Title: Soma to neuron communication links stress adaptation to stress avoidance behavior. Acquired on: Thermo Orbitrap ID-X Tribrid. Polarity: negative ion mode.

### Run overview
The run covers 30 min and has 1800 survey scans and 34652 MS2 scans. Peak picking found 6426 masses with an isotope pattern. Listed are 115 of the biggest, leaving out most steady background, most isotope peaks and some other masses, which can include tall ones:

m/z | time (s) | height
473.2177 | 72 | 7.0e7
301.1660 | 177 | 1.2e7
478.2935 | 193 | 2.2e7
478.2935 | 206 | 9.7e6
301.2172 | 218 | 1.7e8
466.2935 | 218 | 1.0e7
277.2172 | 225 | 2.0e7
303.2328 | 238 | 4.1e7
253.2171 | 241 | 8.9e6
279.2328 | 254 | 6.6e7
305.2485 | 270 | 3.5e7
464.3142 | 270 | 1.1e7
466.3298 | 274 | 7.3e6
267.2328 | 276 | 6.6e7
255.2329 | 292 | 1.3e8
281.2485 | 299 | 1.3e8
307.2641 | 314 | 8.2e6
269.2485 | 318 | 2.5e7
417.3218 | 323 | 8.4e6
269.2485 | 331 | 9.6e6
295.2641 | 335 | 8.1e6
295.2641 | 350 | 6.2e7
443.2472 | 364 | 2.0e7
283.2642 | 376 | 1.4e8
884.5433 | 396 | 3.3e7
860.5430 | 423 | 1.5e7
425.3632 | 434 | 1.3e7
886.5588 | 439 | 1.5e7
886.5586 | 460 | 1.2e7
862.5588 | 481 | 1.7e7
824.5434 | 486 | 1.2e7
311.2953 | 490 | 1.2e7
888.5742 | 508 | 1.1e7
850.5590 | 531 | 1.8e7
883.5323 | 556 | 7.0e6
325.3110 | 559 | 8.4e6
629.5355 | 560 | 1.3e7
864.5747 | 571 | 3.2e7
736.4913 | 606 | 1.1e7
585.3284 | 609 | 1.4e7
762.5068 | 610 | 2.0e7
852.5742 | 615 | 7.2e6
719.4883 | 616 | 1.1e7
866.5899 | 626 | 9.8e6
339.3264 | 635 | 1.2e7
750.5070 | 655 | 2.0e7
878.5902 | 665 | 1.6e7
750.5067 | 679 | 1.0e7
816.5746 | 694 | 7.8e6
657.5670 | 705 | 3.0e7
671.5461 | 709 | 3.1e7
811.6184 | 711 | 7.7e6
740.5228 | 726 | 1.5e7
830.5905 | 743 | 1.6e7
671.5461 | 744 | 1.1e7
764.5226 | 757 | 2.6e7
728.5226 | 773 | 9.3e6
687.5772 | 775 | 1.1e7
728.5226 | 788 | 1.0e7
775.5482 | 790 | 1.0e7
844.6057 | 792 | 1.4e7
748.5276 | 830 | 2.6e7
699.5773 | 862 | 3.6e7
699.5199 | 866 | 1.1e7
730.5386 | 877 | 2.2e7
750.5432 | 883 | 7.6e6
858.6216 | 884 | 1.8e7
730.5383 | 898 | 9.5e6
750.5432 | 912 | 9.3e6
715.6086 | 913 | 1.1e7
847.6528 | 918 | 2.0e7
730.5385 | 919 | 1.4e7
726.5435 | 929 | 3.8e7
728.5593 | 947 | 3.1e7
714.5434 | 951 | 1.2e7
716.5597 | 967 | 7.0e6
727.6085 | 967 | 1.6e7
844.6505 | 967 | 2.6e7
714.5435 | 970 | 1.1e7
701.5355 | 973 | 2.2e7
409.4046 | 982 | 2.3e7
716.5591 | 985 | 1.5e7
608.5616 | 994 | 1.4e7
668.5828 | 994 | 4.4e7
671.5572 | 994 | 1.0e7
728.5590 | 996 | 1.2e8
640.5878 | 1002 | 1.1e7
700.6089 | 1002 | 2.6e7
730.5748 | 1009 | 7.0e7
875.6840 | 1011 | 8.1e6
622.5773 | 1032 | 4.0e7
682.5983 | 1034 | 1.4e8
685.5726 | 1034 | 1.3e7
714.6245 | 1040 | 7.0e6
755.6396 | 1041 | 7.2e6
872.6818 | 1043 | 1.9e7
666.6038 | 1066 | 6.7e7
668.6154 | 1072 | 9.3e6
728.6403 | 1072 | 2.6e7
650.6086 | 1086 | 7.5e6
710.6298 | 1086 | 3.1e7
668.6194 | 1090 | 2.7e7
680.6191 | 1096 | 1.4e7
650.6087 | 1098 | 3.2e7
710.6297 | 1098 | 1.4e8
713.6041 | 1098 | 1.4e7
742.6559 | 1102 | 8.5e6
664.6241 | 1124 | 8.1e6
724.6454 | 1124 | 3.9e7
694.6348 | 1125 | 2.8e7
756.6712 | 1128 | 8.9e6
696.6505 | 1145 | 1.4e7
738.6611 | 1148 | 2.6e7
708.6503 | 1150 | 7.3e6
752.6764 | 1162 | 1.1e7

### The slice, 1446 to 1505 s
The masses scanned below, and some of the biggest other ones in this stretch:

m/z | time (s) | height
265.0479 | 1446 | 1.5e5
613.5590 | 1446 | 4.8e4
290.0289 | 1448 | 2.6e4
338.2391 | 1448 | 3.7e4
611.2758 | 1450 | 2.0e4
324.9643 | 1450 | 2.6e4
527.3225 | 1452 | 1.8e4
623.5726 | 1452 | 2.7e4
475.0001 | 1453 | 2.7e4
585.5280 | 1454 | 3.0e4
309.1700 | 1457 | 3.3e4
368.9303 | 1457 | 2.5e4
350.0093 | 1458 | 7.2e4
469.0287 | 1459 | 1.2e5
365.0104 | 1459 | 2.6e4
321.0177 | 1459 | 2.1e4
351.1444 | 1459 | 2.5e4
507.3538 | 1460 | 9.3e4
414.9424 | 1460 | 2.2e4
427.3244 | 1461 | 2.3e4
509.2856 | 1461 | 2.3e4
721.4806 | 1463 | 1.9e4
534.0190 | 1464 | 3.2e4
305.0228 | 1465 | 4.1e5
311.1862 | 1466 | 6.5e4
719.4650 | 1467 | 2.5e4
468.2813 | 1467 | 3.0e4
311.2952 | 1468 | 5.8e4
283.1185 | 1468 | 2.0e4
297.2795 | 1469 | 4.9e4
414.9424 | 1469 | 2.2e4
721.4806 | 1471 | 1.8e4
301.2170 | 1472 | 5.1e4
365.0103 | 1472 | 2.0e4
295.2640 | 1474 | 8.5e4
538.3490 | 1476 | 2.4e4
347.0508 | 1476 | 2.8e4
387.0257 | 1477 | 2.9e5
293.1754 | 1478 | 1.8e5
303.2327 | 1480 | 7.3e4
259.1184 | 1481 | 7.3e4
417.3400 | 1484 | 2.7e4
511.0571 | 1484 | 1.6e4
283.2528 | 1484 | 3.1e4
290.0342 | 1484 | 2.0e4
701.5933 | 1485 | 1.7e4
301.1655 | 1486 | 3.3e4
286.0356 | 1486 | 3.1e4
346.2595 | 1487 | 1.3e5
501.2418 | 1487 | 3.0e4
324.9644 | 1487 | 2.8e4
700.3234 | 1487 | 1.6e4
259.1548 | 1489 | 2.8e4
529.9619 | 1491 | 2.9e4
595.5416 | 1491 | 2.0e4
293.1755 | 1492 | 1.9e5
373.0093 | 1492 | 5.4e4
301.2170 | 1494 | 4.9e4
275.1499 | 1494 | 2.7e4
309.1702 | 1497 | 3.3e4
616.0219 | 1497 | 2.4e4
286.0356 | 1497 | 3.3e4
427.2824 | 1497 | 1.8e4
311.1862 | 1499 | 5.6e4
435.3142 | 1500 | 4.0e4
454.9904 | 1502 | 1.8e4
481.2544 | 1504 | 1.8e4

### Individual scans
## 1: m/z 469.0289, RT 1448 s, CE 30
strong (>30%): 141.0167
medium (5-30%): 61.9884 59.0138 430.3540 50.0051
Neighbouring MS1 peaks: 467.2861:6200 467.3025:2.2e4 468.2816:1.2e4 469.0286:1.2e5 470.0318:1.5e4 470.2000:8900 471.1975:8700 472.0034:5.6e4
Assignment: Probably not a sample metabolite as such: salt cluster ion, C12H18O12Na5-. Estimated probability 0.92.

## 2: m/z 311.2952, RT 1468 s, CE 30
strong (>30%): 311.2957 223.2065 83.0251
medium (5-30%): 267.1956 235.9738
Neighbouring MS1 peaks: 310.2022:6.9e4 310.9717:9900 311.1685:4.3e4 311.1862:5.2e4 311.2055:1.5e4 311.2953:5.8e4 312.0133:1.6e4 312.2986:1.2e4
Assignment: C20H39O2-; most likely C20H40O2 as [M-H]-. No structure assigned. The spectrum may be mixed.

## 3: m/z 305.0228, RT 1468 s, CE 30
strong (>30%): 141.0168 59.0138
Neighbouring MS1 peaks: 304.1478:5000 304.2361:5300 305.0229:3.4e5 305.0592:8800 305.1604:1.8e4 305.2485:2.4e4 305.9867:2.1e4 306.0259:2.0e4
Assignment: Probably not a sample metabolite as such: salt cluster ion, C8H12O8Na3-. Estimated probability 0.97.

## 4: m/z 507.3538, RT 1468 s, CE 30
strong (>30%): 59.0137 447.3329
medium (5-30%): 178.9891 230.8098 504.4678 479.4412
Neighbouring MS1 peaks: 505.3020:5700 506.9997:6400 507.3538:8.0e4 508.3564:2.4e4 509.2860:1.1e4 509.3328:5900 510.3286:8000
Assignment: Losses from the precursor: C2H4O2 to 447.3329. Candidate ion formulas, none certain: C26H51O9-, score 0.21.

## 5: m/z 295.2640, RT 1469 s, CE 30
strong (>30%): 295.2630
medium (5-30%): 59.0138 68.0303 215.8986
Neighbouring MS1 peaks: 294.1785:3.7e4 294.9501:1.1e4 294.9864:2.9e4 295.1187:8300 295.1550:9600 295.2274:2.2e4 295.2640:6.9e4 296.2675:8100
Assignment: Ion formula probably C19H35O2-. This scan alone may not settle the call. The spectrum may be mixed.

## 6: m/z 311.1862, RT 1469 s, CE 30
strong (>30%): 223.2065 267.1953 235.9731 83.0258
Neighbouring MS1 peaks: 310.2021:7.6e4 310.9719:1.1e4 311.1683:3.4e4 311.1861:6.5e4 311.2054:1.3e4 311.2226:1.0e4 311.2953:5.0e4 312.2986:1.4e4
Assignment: C17H27O5-; most likely C17H28O5 as [M-H]-. No structure assigned. The spectrum may be mixed.

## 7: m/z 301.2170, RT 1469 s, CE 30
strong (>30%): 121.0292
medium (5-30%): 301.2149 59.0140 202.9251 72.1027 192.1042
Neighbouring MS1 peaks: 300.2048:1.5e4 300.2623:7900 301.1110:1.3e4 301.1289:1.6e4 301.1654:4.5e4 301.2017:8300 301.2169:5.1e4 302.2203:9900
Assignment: C20H29O2-; most likely C20H30O2 as [M-H]-. No structure assigned. Estimated probability 0.70. The spectrum may be mixed.
Fragment ions: 59.0140 C2H3O2- | 121.0292 C7H5O2- | 301.2149 C20H29O2- (precursor)

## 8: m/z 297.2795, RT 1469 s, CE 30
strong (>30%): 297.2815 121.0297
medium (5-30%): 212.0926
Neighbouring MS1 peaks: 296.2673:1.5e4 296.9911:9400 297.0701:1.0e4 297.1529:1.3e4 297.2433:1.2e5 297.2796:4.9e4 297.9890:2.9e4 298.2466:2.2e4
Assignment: Ion formula probably C19H37O2-. The spectrum may be mixed.

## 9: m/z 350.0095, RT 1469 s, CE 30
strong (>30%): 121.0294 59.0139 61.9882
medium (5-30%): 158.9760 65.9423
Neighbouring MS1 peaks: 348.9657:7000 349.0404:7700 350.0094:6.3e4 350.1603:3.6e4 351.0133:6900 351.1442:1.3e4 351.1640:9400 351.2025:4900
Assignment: Candidate ion formulas, none certain: C13H10N3O5P2-, score 0.14.

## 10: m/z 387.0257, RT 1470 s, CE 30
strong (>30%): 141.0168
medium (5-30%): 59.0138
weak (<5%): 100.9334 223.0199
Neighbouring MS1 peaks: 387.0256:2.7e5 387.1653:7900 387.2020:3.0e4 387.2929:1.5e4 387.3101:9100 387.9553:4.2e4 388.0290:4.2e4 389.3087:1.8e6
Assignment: Probably not a sample metabolite as such: salt cluster ion, C10H15O10Na4-. Estimated probability 0.89.

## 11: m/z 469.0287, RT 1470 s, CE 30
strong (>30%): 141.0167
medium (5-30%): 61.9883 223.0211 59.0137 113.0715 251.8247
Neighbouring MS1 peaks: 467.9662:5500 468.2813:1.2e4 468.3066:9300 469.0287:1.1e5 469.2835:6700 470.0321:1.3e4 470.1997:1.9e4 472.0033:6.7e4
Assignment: Probably not a sample metabolite as such: salt cluster ion, C12H18O12Na5-. Estimated probability 0.92.

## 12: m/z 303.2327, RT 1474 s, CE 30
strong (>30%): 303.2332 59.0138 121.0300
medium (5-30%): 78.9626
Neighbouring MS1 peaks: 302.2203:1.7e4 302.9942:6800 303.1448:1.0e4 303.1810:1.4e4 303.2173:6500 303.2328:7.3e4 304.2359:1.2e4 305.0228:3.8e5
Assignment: Ion formula C20H31O2-; adduct and structure open. Estimated probability 0.94.
Fragment ions: 59.0138 C2H3O2- | 121.0300 C7H5O2- | 303.2332 C20H31O2- (precursor)

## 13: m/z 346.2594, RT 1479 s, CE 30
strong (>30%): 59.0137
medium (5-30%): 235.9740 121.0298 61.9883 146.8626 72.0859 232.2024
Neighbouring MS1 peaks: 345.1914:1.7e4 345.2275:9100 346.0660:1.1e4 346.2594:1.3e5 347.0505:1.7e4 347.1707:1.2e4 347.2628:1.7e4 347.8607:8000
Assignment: Ion formula C18H36NO5-; adduct and structure open. Estimated probability 0.98.
Fragment ions: 59.0137 C2H3O2- | 121.0298 C7H5O2-

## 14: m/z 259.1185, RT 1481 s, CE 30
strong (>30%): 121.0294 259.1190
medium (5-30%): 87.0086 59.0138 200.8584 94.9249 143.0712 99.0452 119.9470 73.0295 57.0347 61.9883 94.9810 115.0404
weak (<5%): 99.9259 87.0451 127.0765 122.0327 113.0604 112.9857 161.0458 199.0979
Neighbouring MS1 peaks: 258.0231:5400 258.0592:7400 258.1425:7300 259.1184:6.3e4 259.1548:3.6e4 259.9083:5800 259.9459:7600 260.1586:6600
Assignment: Ion formula C12H19O6-; adduct and structure open. Estimated probability 0.97.
Fragment ions: 57.0347 C3H5O- | 59.0138 C2H3O2- | 73.0295 C3H5O2- | 87.0086 C3H3O3- | 87.0451 C4H7O2- | 99.0452 C5H7O2- | 115.0404 C5H7O3- | 121.0294 C7H5O2- | 143.0712 C7H11O3- | 259.1190 C12H19O6- (precursor)

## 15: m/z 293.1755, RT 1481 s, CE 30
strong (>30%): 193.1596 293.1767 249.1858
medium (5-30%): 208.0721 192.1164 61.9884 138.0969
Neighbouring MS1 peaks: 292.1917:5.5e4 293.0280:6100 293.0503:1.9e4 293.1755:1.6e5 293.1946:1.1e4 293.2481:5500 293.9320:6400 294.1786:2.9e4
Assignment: Ion formula C17H25O4-; adduct and structure open. Estimated probability 0.99.
Fragment ions: 192.1164 C12H16O2-• | 193.1596 C13H21O- | 249.1858 C16H25O2- (CO2 lost) | 293.1767 C17H25O4- (precursor)

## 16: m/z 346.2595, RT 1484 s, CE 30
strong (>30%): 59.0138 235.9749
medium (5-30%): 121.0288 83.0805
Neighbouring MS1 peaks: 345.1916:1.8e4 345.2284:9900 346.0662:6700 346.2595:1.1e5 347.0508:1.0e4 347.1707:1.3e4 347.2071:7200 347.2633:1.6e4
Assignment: Ion formula C18H36NO5-; adduct and structure open. Estimated probability 0.98.
Fragment ions: 59.0138 C2H3O2- | 121.0288 C7H5O2-
Ranked candidates for C16H33NO3 [M+CH3COO]-: 0.28 Lauryl diethanolamide, CCCCCCCCCCCC(=O)N(CCO)CCO | 0.04 N-[2-(2-hydroxyethoxy)ethyl]dodecanamide, CCCCCCCCCCCC(=O)NCCOCCO | 0.68 other

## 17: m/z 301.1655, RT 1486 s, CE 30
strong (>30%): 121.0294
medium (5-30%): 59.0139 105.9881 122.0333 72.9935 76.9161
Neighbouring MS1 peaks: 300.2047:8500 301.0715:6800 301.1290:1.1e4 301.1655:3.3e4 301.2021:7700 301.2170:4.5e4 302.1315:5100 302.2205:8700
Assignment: Ion formula C15H25O6-; adduct and structure open. Estimated probability 0.96.
Fragment ions: 59.0139 C2H3O2- | 72.9935 C2HO3- | 121.0294 C7H5O2-

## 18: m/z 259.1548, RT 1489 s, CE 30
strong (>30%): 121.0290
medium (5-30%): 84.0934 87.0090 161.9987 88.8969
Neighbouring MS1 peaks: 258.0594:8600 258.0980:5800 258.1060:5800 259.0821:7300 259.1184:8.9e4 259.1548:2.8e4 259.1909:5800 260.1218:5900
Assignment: Ion formula C13H23O5-; adduct and structure open. Estimated probability 0.94.
Fragment ions: 87.0090 C3H3O3- | 121.0290 C7H5O2-

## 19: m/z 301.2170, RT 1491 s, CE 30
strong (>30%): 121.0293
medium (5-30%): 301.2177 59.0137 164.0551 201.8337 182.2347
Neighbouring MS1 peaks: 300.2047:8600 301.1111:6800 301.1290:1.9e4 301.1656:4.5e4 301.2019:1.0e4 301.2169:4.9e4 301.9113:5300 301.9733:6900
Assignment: Ion formula C20H29O2-; adduct and structure open. Estimated probability 0.99.
Fragment ions: 59.0137 C2H3O2- | 121.0293 C7H5O2- | 301.2177 C20H29O2- (precursor)

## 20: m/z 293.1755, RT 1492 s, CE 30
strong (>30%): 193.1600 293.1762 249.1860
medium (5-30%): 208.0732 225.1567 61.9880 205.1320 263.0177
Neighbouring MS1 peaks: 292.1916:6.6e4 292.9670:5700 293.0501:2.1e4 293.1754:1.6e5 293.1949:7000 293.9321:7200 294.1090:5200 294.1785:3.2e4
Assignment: Ion formula C17H25O4-; adduct and structure open. Estimated probability 0.99.
Fragment ions: 193.1600 C13H21O- | 208.0732 C11H12O4-• | 249.1860 C16H25O2- (CO2 lost) | 293.1762 C17H25O4- (precursor)

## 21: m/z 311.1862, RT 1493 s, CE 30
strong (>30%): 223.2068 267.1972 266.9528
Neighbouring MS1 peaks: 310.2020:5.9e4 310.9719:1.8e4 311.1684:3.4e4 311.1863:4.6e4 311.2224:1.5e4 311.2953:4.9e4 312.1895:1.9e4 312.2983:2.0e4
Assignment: Ion formula C17H27O5-; adduct and structure open. Estimated probability 0.90.
Fragment ions: 223.2068 C15H27O- (C2O4 lost) | 267.1972 C16H27O3- (CO2 lost)

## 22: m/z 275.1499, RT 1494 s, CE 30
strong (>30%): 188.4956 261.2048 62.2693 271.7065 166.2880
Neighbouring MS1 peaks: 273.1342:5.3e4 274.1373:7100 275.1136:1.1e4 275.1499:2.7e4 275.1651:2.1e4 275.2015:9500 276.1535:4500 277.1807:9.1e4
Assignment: Ion formula probably C13H23O6-. This ion alone may not settle the call. Some main peaks are unassigned, so the spectrum may be mixed. The spectrum may be mixed.

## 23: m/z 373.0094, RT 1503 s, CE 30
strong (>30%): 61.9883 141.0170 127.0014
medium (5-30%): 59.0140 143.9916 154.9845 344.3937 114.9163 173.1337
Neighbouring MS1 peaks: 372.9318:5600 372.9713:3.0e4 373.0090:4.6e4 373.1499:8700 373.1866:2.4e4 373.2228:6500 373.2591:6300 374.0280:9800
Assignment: Unassigned. The spectrum may be mixed.

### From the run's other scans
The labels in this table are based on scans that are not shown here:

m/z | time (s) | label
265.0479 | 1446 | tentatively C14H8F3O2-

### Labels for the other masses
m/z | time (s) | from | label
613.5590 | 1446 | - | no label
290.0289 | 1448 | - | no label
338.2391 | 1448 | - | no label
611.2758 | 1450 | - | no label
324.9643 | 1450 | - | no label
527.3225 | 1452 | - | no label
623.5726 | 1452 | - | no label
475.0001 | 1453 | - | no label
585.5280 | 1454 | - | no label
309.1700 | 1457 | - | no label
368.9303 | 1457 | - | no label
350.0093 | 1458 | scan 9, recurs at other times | no label (perhaps background, or a peak's tail)
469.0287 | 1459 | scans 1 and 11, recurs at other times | probably a salt cluster ion (perhaps background, or a peak's tail)
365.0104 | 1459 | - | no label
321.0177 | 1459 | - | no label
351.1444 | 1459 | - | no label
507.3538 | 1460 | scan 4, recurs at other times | no label (perhaps background, or a peak's tail)
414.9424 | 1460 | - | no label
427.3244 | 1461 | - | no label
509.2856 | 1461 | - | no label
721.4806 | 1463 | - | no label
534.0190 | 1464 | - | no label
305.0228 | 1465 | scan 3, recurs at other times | probably a salt cluster ion (perhaps background, or a peak's tail)
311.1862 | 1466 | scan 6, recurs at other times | probably C17H28O5 [M-H]- (the spectrum may be mixed) (perhaps background, or a peak's tail)
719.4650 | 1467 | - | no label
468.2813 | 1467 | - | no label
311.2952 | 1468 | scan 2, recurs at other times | probably C20H40O2 [M-H]- (the spectrum may be mixed) (perhaps background, or a peak's tail)
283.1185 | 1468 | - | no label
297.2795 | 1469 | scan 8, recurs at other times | tentatively C19H37O2- (the spectrum may be mixed) (perhaps background, or a peak's tail)
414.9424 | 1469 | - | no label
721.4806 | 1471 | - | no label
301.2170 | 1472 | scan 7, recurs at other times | probably C20H30O2 [M-H]- (the spectrum may be mixed) (perhaps background, or a peak's tail)
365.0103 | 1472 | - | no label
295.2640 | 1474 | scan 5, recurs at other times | tentatively C19H35O2- (the spectrum may be mixed) (perhaps background, or a peak's tail)
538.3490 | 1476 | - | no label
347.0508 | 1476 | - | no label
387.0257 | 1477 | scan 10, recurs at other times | probably a salt cluster ion (perhaps background, or a peak's tail)
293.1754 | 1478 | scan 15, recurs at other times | C17H25O4- (perhaps background, or a peak's tail)
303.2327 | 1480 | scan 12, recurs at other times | C20H31O2- (perhaps background, or a peak's tail)
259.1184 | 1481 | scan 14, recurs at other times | C12H19O6- (perhaps background, or a peak's tail)
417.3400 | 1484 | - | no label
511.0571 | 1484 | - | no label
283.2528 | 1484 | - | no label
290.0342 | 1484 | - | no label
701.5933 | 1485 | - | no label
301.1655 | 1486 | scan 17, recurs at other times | C15H25O6- (perhaps background, or a peak's tail)
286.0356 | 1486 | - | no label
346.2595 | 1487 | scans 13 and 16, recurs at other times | C18H36NO5- (perhaps background, or a peak's tail)
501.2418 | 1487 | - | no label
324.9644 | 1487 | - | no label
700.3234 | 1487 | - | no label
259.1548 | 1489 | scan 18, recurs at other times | C13H23O5- (perhaps background, or a peak's tail)
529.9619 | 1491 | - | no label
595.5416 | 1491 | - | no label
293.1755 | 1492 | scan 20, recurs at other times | C17H25O4- (perhaps background, or a peak's tail)
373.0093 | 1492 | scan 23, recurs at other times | no label (perhaps background, or a peak's tail)
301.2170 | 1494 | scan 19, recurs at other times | C20H29O2- (perhaps background, or a peak's tail)
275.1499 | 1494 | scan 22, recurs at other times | tentatively C13H23O6- (the spectrum may be mixed) (perhaps background, or a peak's tail)
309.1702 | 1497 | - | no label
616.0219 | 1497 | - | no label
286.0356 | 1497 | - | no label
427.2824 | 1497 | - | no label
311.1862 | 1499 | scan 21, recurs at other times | C17H27O5- (perhaps background, or a peak's tail)
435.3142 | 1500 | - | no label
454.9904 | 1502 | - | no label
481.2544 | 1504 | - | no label